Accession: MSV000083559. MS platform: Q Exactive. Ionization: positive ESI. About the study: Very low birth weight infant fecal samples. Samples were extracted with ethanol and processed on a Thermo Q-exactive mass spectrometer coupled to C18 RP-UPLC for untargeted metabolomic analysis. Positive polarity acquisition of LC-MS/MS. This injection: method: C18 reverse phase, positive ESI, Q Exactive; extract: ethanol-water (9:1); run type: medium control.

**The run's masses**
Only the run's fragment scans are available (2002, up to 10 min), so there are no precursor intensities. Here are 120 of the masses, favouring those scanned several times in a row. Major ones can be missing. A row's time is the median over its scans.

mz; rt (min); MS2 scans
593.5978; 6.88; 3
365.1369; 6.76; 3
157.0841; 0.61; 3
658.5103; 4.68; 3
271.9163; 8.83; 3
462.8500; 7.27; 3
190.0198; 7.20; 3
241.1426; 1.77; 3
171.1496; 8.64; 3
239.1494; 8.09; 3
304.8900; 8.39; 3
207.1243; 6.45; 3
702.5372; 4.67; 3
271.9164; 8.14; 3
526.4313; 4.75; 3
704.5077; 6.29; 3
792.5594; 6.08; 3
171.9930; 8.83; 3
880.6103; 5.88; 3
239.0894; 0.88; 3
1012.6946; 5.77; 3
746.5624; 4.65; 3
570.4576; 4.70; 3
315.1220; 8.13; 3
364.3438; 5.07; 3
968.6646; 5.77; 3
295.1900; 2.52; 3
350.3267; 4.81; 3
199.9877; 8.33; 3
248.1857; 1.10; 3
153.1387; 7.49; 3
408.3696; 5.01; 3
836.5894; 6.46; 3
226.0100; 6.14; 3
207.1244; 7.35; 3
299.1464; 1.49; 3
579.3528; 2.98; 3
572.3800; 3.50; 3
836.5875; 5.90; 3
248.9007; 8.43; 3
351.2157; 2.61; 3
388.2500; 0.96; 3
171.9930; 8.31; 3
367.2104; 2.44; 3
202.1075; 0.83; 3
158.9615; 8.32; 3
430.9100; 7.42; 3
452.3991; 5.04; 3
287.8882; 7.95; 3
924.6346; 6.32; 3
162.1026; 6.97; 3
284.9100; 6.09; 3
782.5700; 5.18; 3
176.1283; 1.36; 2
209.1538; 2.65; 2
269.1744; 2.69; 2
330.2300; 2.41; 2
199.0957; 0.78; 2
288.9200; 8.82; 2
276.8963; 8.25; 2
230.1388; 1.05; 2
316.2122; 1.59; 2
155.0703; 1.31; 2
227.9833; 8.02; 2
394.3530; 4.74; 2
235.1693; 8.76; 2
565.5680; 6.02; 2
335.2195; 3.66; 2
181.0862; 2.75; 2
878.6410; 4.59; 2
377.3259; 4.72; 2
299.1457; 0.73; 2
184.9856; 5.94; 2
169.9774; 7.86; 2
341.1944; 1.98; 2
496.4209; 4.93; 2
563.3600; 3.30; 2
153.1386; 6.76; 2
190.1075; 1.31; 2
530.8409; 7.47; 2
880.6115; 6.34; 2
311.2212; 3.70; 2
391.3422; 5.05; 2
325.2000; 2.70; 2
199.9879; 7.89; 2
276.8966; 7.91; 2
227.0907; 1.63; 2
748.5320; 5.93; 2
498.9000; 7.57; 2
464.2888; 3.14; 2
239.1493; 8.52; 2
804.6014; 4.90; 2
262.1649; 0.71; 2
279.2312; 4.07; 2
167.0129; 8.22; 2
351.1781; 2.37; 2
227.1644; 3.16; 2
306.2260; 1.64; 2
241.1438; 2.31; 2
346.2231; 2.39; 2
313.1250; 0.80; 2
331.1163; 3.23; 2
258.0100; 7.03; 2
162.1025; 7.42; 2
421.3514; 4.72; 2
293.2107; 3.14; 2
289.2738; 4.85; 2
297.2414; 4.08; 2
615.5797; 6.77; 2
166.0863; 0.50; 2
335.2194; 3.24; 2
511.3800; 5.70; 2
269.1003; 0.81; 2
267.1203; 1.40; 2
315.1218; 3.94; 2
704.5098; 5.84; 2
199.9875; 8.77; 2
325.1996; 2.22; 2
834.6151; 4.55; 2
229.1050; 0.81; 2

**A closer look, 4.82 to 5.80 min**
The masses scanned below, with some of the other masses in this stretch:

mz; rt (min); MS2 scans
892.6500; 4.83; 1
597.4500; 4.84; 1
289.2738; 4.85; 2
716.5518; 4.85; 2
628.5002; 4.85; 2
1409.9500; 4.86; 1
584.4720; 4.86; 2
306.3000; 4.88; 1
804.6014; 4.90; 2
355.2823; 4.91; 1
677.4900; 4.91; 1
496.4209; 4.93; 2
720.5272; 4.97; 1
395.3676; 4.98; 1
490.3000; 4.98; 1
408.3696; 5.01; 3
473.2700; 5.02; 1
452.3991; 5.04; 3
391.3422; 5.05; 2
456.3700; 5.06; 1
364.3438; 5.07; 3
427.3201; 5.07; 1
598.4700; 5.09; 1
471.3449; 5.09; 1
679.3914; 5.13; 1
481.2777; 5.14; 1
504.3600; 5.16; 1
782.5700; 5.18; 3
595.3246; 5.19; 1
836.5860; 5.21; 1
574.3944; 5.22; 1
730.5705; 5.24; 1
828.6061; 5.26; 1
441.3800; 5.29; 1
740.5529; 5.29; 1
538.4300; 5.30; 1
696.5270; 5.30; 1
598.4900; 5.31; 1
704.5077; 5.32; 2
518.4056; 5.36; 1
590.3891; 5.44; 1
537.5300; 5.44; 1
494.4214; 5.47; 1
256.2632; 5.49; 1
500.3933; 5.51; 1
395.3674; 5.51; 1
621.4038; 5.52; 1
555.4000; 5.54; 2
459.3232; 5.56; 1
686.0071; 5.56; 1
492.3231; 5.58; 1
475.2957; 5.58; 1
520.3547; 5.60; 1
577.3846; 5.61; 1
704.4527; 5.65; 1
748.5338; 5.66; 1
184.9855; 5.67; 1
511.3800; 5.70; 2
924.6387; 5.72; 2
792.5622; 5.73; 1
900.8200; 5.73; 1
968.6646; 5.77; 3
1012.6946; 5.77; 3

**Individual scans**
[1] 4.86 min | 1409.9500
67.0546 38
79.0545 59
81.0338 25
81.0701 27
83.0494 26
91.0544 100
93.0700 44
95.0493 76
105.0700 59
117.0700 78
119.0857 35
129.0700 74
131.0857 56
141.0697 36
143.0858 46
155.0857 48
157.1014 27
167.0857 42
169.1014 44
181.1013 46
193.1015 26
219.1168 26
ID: Fragments with one fitting formula: 169.1014 C13H13+, 157.1014 C12H13+, 155.0857 C12H11+, 143.0858 C11H11+, 141.0697 C11H9+, 131.0857 C10H11+, 129.0700 C10H9+, 119.0857 C9H11+, 117.0700 C9H9+, 105.0700 C8H9+, 93.0700 C7H9+, 91.0544 C7H7+, 81.0701 C6H9+, 79.0545 C6H7+, 67.0546 C5H7+. Commonly read as 91.0544 (benzyl or tropylium), though other structures fit.

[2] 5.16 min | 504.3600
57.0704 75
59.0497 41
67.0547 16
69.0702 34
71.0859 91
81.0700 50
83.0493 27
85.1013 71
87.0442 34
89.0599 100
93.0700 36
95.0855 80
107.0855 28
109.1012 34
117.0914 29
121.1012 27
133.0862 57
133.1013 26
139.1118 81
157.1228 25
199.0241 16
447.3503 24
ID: Fragments with one fitting formula: 157.1228 C9H17O2+, 133.1013 C10H13+, 121.1012 C9H13+, 117.0914 C6H13O2+, 109.1012 C8H13+, 107.0855 C8H11+, 95.0855 C7H11+, 93.0700 C7H9+, 89.0599 C4H9O2+, 87.0442 C4H7O2+, 85.1013 C6H13+, 81.0700 C6H9+, 71.0859 C5H11+, 69.0702 C5H9+, 67.0547 C5H7+, 59.0497 C3H7O+, 57.0704 C4H9+. Commonly read as 89.0599 (polyethylene glycol unit), though other structures fit.

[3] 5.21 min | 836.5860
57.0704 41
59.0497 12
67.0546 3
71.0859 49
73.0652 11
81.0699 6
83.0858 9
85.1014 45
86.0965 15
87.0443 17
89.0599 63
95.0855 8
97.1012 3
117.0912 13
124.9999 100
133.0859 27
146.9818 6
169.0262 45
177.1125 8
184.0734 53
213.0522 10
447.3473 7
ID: Fragments with one fitting formula: 95.0855 C7H11+, 89.0599 C4H9O2+, 87.0443 C4H7O2+, 86.0965 C5H12N+, 85.1014 C6H13+, 83.0858 C6H11+, 81.0699 C6H9+, 73.0652 C4H9O+, 71.0859 C5H11+, 59.0497 C3H7O+, 57.0704 C4H9+. Commonly read as 89.0599 (polyethylene glycol unit), though other structures fit.

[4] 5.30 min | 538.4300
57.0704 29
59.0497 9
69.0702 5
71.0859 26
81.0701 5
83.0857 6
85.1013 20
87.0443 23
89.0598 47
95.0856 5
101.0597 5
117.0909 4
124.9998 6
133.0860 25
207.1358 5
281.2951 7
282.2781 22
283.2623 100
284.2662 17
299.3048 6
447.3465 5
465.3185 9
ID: Tentative composition C28H60NO8+. This scan alone may not settle the call. Estimated probability 0.88.
Fragment ions:
- 57.0704: C4H9+
- 59.0497: C3H7O+
- 69.0702: C5H9+
- 71.0859: C5H11+
- 81.0701: C6H9+
- 83.0857: C6H11+
- 85.1013: C6H13+
- 87.0443: C4H7O2+
- 95.0856: C7H11+
- 101.0597: C5H9O2+
- 117.0909: C6H13O2+
- 282.2781: C18H36NO+
- 283.2623: C18H35O2+

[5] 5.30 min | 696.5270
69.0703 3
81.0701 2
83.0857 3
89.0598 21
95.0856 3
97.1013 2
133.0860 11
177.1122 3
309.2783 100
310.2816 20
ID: Tentatively CCCCCCCCC=CCCCCCCCC(=O)OCCOCCOCCOCCOCCOCCOCCOCCOCCO or a related isomer (C36H70O11, [M+NH4]+). Estimated probability 0.65.
Fragment ions:
- 89.0598: C4H9O2+
- 133.0860: C6H13O3+
- 309.2783: C20H37O2+

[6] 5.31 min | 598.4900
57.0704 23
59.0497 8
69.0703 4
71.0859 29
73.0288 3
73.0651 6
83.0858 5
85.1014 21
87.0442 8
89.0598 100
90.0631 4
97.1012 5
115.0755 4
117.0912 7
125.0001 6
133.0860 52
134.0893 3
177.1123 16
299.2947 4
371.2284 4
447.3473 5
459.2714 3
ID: Tentatively CCCCCCCCCCCCCCCOCCOCCOCCOCCOCCOCCOCCOCCO or a related isomer (C31H64O9, [M+NH4]+). Estimated probability 0.63. Likely class: Organooxygen compounds.
Fragment ions:
- 57.0704: C4H9+
- 59.0497: C3H7O+
- 71.0859: C5H11+
- 73.0651: C4H9O+
- 83.0858: C6H11+
- 85.1014: C6H13+
- 87.0442: C4H7O2+
- 97.1012: C7H13+
- 115.0755: C6H11O2+
- 117.0912: C6H13O2+
- 371.2284: C16H35O9+

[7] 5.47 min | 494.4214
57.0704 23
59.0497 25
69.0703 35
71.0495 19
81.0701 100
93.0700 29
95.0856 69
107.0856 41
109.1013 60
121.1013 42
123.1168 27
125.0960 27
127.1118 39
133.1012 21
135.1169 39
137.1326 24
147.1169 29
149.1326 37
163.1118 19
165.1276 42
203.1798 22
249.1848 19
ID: Tentative composition C30H56NO4+. Estimated probability 0.64.
Fragment ions:
- 57.0704: C4H9+
- 59.0497: C3H7O+
- 69.0703: C5H9+
- 71.0495: C4H7O+
- 81.0701: C6H9+
- 93.0700: C7H9+
- 95.0856: C7H11+
- 107.0856: C8H11+
- 109.1013: C8H13+
- 121.1013: C9H13+
- 123.1168: C9H15+
- 125.0960: C8H13O+
- 127.1118: C8H15O+
- 133.1012: C10H13+
- 135.1169: C10H15+
- 137.1326: C10H17+
- 147.1169: C11H15+
- 149.1326: C11H17+
- 163.1118: C11H15O+
- 165.1276: C11H17O+
- 203.1798: C15H23+
- 249.1848: C16H25O2+
Ranked candidates for C30H52O4 [M+NH4]+:
- CC(C)=CCCC(C)=CCCC(C)=CCCC(O)C1(C)CCC(C2(C)CCC(C(C)(C)O)O2)O1 (0.08)
- CC(C)=CCCC(C)=CCCC(C)(O)C1CCC(C2(C)CCC(C(C)(O)CCC=C(C)C)O2)O1 (0.07)
- none of these (0.85)

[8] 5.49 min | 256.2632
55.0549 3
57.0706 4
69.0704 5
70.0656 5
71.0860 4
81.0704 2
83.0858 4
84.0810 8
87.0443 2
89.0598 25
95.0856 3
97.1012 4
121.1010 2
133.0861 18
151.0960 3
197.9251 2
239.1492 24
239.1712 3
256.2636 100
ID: Tentative composition C16H34NO+.

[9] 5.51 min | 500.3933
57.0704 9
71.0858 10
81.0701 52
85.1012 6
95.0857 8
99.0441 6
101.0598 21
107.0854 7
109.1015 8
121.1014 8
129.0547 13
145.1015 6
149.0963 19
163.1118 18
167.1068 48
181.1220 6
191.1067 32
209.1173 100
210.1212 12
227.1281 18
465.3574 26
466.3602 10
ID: C28H54NO6+; most likely C28H50O6 as [M+NH4]+. No structure assigned. This scan alone may not settle the call. Estimated probability 0.84.
Fragment ions:
- 57.0704: C4H9+
- 71.0858: C5H11+
- 81.0701: C6H9+
- 85.1012: C6H13+
- 95.0857: C7H11+
- 99.0441: C5H7O2+
- 101.0598: C5H9O2+
- 107.0854: C8H11+
- 109.1015: C8H13+
- 121.1014: C9H13+
- 129.0547: C6H9O3+
- 145.1015: C11H13+
- 149.0963: C10H13O+
- 163.1118: C11H15O+
- 167.1068: C10H15O2+
- 181.1220: C11H17O2+
- 191.1067: C12H15O2+
- 209.1173: C12H17O3+
- 227.1281: C12H19O4+
- 465.3574: C28H49O5+ (H2O + NH3 lost)

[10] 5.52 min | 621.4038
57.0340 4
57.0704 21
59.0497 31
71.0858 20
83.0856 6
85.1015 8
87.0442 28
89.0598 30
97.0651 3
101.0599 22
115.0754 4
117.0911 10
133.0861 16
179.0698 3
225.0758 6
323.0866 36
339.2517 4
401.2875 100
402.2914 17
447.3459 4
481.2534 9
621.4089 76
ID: Fragments with one fitting formula: 89.0598 C4H9O2+, 87.0442 C4H7O2+, 85.1015 C6H13+, 83.0856 C6H11+, 71.0858 C5H11+, 59.0497 C3H7O+, 57.0704 C4H9+. Commonly read as 89.0598 (polyethylene glycol unit), though other structures fit.

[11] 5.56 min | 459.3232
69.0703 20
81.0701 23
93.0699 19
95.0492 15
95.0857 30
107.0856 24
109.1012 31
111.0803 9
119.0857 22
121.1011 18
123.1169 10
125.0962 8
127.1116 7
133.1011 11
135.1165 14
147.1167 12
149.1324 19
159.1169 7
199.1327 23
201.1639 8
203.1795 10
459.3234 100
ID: Fragments with one fitting formula: 159.1169 C12H15+, 149.1324 C11H17+, 147.1167 C11H15+, 135.1165 C10H15+, 133.1011 C10H13+, 123.1169 C9H15+, 121.1011 C9H13+, 119.0857 C9H11+, 109.1012 C8H13+, 107.0856 C8H11+, 95.0857 C7H11+, 93.0699 C7H9+, 81.0701 C6H9+, 69.0703 C5H9+. Ranked ion formulas (unconfirmed): C25H48O5P+ 0.17; C27H43N2O4+ 0.13; C32H43O2+ 0.11.

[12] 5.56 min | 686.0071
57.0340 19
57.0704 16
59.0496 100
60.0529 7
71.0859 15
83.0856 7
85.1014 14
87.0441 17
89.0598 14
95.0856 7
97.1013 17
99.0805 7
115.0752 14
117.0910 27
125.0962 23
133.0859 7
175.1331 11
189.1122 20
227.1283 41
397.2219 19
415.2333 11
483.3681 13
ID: Fragments with one fitting formula: 97.1013 C7H13+, 95.0856 C7H11+, 89.0598 C4H9O2+, 87.0441 C4H7O2+, 85.1014 C6H13+, 83.0856 C6H11+, 71.0859 C5H11+, 59.0496 C3H7O+, 57.0704 C4H9+, 57.0340 C3H5O+.

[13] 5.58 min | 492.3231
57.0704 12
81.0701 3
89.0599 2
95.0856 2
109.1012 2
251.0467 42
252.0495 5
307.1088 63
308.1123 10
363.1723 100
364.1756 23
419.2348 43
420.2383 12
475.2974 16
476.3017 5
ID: [M+NH4]+ of C28H43O4P; best candidate, uncertain: bis(2,4-ditert-butylphenyl) hydrogen phosphate, CC(C)(C)c1ccc(OP(=O)(O)Oc2ccc(C(C)(C)C)cc2C(C)(C)C)c(C(C)(C)C)c1. Estimated probability 0.64.
Fragment ions:
- 57.0704: C4H9+
- 251.0467: C12H12O4P+
- 307.1088: C16H20O4P+
- 363.1723: C20H28O4P+
- 419.2348: C24H36O4P+ (C4H11N lost)
- 475.2974: C28H44O4P+ (NH3 lost)
Ranked candidates for C28H43O4P [M+NH4]+:
- bis(2,4-ditert-butylphenyl) hydrogen phosphate, CC(C)(C)c1ccc(OP(=O)(O)Oc2ccc(C(C)(C)C)cc2C(C)(C)C)c(C(C)(C)C)c1 (0.64)
- bis(2,6-ditert-butylphenyl) hydrogen phosphate, CC(C)(C)c1cccc(C(C)(C)C)c1OP(=O)(O)Oc1c(C(C)(C)C)cccc1C(C)(C)C (0.04)
- bis(3,5-ditert-butylphenyl) hydrogen phosphate, CC(C)(C)c1cc(OP(=O)(O)Oc2cc(C(C)(C)C)cc(C(C)(C)C)c2)cc(C(C)(C)C)c1 (0.03)
- none of these (0.29)

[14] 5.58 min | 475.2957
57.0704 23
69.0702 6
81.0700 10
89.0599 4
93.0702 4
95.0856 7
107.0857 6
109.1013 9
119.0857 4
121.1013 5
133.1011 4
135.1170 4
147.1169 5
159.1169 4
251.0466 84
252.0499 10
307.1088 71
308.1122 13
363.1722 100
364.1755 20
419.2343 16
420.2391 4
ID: Elutes with scan 13, and the two masses fit one molecule, C28H43O4P, as [M+NH4]+ there and [M+H]+ here. That would make the ion C28H44O4P+.
Fragment ions:
- 57.0704: C4H9+
- 69.0702: C5H9+
- 81.0700: C6H9+
- 95.0856: C7H11+
- 107.0857: C8H11+
- 109.1013: C8H13+
- 121.1013: C9H13+
- 135.1170: C10H15+
- 147.1169: C11H15+
- 251.0466: C12H12O4P+
- 307.1088: C16H20O4P+
- 363.1722: C20H28O4P+
- 419.2343: C24H36O4P+ (C4H8 lost)

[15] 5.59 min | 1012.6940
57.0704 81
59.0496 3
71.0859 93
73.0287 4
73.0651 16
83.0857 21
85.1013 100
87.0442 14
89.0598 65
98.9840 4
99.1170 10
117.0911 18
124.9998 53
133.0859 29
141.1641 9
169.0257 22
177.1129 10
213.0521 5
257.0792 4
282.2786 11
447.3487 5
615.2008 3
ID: Fragments with one fitting formula: 141.1641 C10H21+, 99.1170 C7H15+, 89.0598 C4H9O2+, 87.0442 C4H7O2+, 85.1013 C6H13+, 83.0857 C6H11+, 71.0859 C5H11+, 57.0704 C4H9+. Commonly read as 89.0598 (polyethylene glycol unit), though other structures fit.

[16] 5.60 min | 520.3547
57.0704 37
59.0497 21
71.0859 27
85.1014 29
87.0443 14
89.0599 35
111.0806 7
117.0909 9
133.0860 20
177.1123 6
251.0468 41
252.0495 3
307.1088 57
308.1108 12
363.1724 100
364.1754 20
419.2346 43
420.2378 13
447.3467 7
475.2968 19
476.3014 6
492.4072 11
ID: [M+NH4]+ of C30H47O4P; best candidate, uncertain: bis(2,4-ditert-butylphenyl) ethyl phosphate, CCOP(=O)(Oc1ccc(C(C)(C)C)cc1C(C)(C)C)Oc1ccc(C(C)(C)C)cc1C(C)(C)C. Estimated probability 0.60.
Fragment ions:
- 57.0704: C4H9+
- 59.0497: C3H7O+
- 71.0859: C5H11+
- 85.1014: C6H13+
- 111.0806: C7H11O+
- 251.0468: C12H12O4P+
- 307.1088: C16H20O4P+
- 363.1724: C20H28O4P+
- 419.2346: C24H36O4P+
- 475.2968: C28H44O4P+ (C2H7N lost)
Ranked candidates for C30H47O4P [M+NH4]+:
- bis(2,4-ditert-butylphenyl) ethyl phosphate, CCOP(=O)(Oc1ccc(C(C)(C)C)cc1C(C)(C)C)Oc1ccc(C(C)(C)C)cc1C(C)(C)C (0.60)
- none of these (0.40)

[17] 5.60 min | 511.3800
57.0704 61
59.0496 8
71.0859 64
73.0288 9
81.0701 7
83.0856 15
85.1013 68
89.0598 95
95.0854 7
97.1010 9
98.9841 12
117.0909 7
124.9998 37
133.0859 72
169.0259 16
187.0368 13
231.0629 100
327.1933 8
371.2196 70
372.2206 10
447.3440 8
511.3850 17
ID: Tentative composition C33H51O4+. This scan alone may not settle the call. Estimated probability 0.76.
Fragment ions:
- 57.0704: C4H9+
- 59.0496: C3H7O+
- 71.0859: C5H11+
- 73.0288: C3H5O2+
- 81.0701: C6H9+
- 83.0856: C6H11+
- 85.1013: C6H13+
- 95.0854: C7H11+
- 97.1010: C7H13+
- 117.0909: C6H13O2+
- 371.2196: C23H31O4+

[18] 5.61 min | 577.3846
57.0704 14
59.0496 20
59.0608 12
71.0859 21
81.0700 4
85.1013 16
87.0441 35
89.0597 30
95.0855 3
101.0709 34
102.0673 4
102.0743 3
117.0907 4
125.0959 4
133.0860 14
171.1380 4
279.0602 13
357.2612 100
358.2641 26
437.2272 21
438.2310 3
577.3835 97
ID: Tentatively bis[2-(2-decoxyethoxy)ethyl] hydrogen phosphate, CCCCCCCCCCOCCOCCOP(=O)(O)OCCOCCOCCCCCCCCCC or a related isomer (C28H59O8P, [M+Na]+). Estimated probability 0.51. Likely class: Organic phosphoric acids and derivatives. This ion alone may not settle the call.
Fragment ions:
- 57.0704: C4H9+
- 59.0496: C3H7O+
- 71.0859: C5H11+
- 85.1013: C6H13+
- 87.0441: C4H7O2+
- 279.0602: C8H17NaO7P+
- 357.2612: C18H38NaO5+
- 437.2272: C18H39NaO8P+
- 577.3835: precursor

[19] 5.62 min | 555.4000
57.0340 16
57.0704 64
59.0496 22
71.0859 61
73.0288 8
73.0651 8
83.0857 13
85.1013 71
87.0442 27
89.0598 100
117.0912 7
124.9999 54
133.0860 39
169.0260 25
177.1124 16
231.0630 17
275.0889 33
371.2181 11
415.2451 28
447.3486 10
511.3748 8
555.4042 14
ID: Appears at about the same time as scan 18, and together they fit one molecule, C28H59O8P, as [M+Na]+ there and [M+H]+ here. Tentatively bis[2-(2-decoxyethoxy)ethyl] hydrogen phosphate, CCCCCCCCCCOCCOCCOP(=O)(O)OCCOCCOCCCCCCCCCC or a related isomer (C28H59O8P, [M+H]+). Estimated probability 0.51.
Fragment ions:
- 57.0340: C3H5O+
- 57.0704: C4H9+
- 59.0496: C3H7O+
- 71.0859: C5H11+
- 73.0288: C3H5O2+
- 73.0651: C4H9O+
- 83.0857: C6H11+
- 85.1013: C6H13+
- 87.0442: C4H7O2+
- 117.0912: C6H13O2+
- 124.9999: C2H6O4P+
- 169.0260: C4H10O5P+
- 231.0630: C6H16O7P+
- 275.0889: C8H20O8P+
- 371.2181: C16H36O7P+
- 415.2451: C18H40O8P+
- 447.3486: C28H47O4+
- 511.3748: C26H56O7P+ (C2H4O lost)
- 555.4042: precursor
Ranked candidates for C28H59O8P [M+H]+:
- bis[2-(2-decoxyethoxy)ethyl] hydrogen phosphate, CCCCCCCCCCOCCOCCOP(=O)(O)OCCOCCOCCCCCCCCCC (0.42)
- CCCCCCCCCCCCCCCCCCCCOCCOCCOCCOCCOP(=O)(O)O (0.06)
- none of these (0.52)

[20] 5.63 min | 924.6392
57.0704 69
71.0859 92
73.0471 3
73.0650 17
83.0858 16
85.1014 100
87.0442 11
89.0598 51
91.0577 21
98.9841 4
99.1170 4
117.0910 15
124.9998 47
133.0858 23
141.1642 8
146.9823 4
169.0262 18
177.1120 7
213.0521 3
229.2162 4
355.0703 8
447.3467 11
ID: Tentatively CCCCCCCCCCOCCOCCOCCOCCOCCOCCOP(=O)(O)OCCOCCOCCOCCOCCOCCOCCCCCCCCCC or a related isomer (C44H91O16P, [M+NH4]+). Estimated probability 0.52.
Fragment ions:
- 57.0704: C4H9+
- 71.0859: C5H11+
- 73.0650: C4H9O+
- 83.0858: C6H11+
- 85.1014: C6H13+
- 87.0442: C4H7O2+
- 89.0598: C4H9O2+
- 99.1170: C7H15+
- 117.0910: C6H13O2+
- 124.9998: C2H6O4P+
- 133.0858: C6H13O3+
- 141.1642: C10H21+
- 169.0262: C4H10O5P+
- 177.1120: C8H17O4+
- 229.2162: C14H29O2+
- 447.3467: C28H47O4+

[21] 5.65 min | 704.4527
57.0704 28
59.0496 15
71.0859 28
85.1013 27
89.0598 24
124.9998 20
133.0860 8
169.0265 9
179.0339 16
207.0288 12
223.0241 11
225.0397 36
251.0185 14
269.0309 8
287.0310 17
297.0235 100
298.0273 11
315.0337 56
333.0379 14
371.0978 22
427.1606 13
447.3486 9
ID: Fragments with one fitting formula: 89.0598 C4H9O2+, 85.1013 C6H13+, 71.0859 C5H11+, 59.0496 C3H7O+, 57.0704 C4H9+. Commonly read as 89.0598 (polyethylene glycol unit), though other structures fit. Ranked ion formulas (unconfirmed): C36H67NO10P+ 0.12.

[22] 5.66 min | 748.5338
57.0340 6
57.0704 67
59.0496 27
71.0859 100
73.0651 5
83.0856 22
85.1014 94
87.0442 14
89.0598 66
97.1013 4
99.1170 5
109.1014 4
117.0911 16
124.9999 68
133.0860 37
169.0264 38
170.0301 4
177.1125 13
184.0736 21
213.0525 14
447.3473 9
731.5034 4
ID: Tentative composition C36H79NO12P+. Estimated probability 0.83.
Fragment ions:
- 57.0340: C3H5O+
- 57.0704: C4H9+
- 59.0496: C3H7O+
- 71.0859: C5H11+
- 73.0651: C4H9O+
- 83.0856: C6H11+
- 85.1014: C6H13+
- 87.0442: C4H7O2+
- 89.0598: C4H9O2+
- 97.1013: C7H13+
- 99.1170: C7H15+
- 117.0911: C6H13O2+
- 124.9999: C2H6O4P+
- 133.0860: C6H13O3+
- 169.0264: C4H10O5P+
- 177.1125: C8H17O4+
- 184.0736: C5H15NO4P+
- 213.0525: C6H14O6P+
- 731.5034: C36H76O12P+ (NH3 lost)

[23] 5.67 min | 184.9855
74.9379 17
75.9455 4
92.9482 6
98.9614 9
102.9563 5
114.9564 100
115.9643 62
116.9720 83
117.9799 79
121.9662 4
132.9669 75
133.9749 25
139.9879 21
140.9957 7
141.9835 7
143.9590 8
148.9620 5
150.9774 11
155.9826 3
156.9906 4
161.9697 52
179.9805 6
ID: Reads as inorganic or metal-containing ion. Estimated probability 0.80.

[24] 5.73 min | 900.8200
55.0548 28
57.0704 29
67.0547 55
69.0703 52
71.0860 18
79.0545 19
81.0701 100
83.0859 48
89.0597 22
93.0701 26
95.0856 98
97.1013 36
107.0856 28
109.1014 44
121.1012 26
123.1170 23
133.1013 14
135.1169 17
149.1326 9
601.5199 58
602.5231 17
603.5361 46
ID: Fragments with one fitting formula: 149.1326 C11H17+, 135.1169 C10H15+, 133.1013 C10H13+, 123.1170 C9H15+, 121.1012 C9H13+, 109.1014 C8H13+, 107.0856 C8H11+, 97.1013 C7H13+, 95.0856 C7H11+, 93.0701 C7H9+, 89.0597 C4H9O2+, 83.0859 C6H11+, 81.0701 C6H9+, 79.0545 C6H7+, 71.0860 C5H11+, 69.0703 C5H9+, 67.0547 C5H7+, 57.0704 C4H9+, 55.0548 C4H7+. Commonly read as 89.0597 (polyethylene glycol unit), though other structures fit.

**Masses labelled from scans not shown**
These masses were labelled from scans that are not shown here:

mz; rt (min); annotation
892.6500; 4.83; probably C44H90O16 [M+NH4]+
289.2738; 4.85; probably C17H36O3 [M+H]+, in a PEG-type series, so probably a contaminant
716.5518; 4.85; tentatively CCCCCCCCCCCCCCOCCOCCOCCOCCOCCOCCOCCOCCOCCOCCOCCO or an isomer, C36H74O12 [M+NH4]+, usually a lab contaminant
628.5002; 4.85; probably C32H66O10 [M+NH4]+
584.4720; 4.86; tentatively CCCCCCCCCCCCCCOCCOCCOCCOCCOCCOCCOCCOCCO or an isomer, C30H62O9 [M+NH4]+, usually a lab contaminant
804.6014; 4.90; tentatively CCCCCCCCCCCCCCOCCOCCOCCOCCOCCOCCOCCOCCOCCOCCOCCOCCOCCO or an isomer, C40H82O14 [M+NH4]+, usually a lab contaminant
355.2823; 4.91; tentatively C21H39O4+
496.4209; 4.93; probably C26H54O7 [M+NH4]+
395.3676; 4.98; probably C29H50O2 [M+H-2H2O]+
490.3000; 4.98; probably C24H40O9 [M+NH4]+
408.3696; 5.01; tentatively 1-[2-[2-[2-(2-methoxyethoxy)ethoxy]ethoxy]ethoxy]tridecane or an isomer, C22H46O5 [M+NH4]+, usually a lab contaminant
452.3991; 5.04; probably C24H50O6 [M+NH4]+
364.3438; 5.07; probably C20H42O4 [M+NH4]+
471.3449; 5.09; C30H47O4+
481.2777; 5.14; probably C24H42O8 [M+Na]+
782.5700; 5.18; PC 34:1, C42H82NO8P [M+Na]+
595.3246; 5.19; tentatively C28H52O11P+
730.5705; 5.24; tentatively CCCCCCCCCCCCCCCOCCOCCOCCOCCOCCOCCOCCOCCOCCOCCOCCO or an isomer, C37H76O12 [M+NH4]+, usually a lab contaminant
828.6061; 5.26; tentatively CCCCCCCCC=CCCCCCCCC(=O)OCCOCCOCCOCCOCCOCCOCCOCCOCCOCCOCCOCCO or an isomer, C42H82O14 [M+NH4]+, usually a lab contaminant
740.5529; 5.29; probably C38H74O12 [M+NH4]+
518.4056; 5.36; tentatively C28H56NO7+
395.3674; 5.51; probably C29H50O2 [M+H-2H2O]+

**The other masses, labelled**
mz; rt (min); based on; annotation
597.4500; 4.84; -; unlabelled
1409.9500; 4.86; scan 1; unlabelled
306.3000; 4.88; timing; probably [M+NH4]+ of the molecule that gives 289.2738 (C17H36O3), in a PEG-type series, so probably a contaminant
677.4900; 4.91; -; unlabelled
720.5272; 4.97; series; probably a PEG-type polymer or detergent, in a series 44.026 Da apart in neutral mass
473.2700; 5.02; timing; probably [M+H]+ of the molecule that gives 490.3000 (C24H40O9)
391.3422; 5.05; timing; probably [M+H]+ of the molecule that gives 408.3696 (C22H46O5), usually a lab contaminant
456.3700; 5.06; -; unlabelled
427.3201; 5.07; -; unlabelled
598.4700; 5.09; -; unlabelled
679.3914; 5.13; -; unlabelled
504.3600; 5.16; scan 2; unlabelled
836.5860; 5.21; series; probably a PEG-type polymer or detergent, in a series 44.026 Da apart in neutral mass
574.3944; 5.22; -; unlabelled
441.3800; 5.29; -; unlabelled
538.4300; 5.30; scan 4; tentatively C28H60NO8+
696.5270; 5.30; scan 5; tentatively CCCCCCCCC=CCCCCCCCC(=O)OCCOCCOCCOCCOCCOCCOCCOCCOCCO or an isomer, C36H70O11 [M+NH4]+, usually a lab contaminant
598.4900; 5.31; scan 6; tentatively CCCCCCCCCCCCCCCOCCOCCOCCOCCOCCOCCOCCOCCO or an isomer, C31H64O9 [M+NH4]+, usually a lab contaminant
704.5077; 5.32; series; probably a PEG-type polymer or detergent, in a series 44.026 Da apart in neutral mass
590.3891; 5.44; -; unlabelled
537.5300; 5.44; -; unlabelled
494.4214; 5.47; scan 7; tentatively C30H56NO4+
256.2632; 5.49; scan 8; tentatively C16H34NO+
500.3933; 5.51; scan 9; probably C28H50O6 [M+NH4]+
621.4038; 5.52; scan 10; unlabelled
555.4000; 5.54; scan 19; tentatively bis[2-(2-decoxyethoxy)ethyl] hydrogen phosphate or an isomer, C28H59O8P [M+H]+
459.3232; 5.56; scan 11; unlabelled
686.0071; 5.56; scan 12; unlabelled
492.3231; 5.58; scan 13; tentatively bis(2,4-ditert-butylphenyl) hydrogen phosphate, C28H43O4P [M+NH4]+, usually a lab contaminant
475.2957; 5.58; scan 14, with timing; probably [M+H]+ of the molecule that gives 492.3231 (C28H43O4P), usually a lab contaminant
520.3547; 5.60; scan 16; tentatively bis(2,4-ditert-butylphenyl) ethyl phosphate, C30H47O4P [M+NH4]+, usually a lab contaminant
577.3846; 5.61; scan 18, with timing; probably [M+Na]+ of the molecule that gives 555.4000 (C28H59O8P)
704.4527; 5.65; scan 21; unlabelled
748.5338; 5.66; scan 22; tentatively C36H79NO12P+, in a PEG-type series, so probably a contaminant
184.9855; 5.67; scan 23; probably an inorganic or metal-containing ion
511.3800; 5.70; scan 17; tentatively C33H51O4+
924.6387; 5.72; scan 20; tentatively CCCCCCCCCCOCCOCCOCCOCCOCCOCCOP(=O)(O)OCCOCCOCCOCCOCCOCCOCCCCCCCCCC or an isomer, C44H91O16P [M+NH4]+, usually a lab contaminant
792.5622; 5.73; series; probably a PEG-type polymer or detergent, in a series 44.026 Da apart in neutral mass
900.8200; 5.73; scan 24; unlabelled
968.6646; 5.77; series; probably a PEG-type polymer or detergent, in a series 44.026 Da apart in neutral mass
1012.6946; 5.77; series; probably a PEG-type polymer or detergent, in a series 44.026 Da apart in neutral mass

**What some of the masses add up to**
- At 4.85 min, 2 masses probably come from one molecule, C17H36O3, in a PEG-type series, so probably a contaminant: 289.2738 [M+H]+ and 306.3000 [M+NH4]+.
- At 4.98 min, 2 masses probably come from one molecule, C24H40O9: 490.3000 [M+NH4]+ and 473.2700 [M+H]+.
- At 5.01 min, 2 masses probably come from one molecule, tentatively 1-[2-[2-[2-(2-methoxyethoxy)ethoxy]ethoxy]ethoxy]tridecane or an isomer (C22H46O5), usually a lab contaminant: 408.3696 [M+NH4]+ and 391.3422 [M+H]+.
- At 5.54 min, 2 masses probably come from one molecule, tentatively bis[2-(2-decoxyethoxy)ethyl] hydrogen phosphate or an isomer (C28H59O8P): 555.4000 [M+H]+ and 577.3846 [M+Na]+.
- At 5.58 min, 2 masses probably come from one molecule, tentatively bis(2,4-ditert-butylphenyl) hydrogen phosphate (C28H43O4P), usually a lab contaminant: 492.3231 [M+NH4]+ and 475.2957 [M+H]+.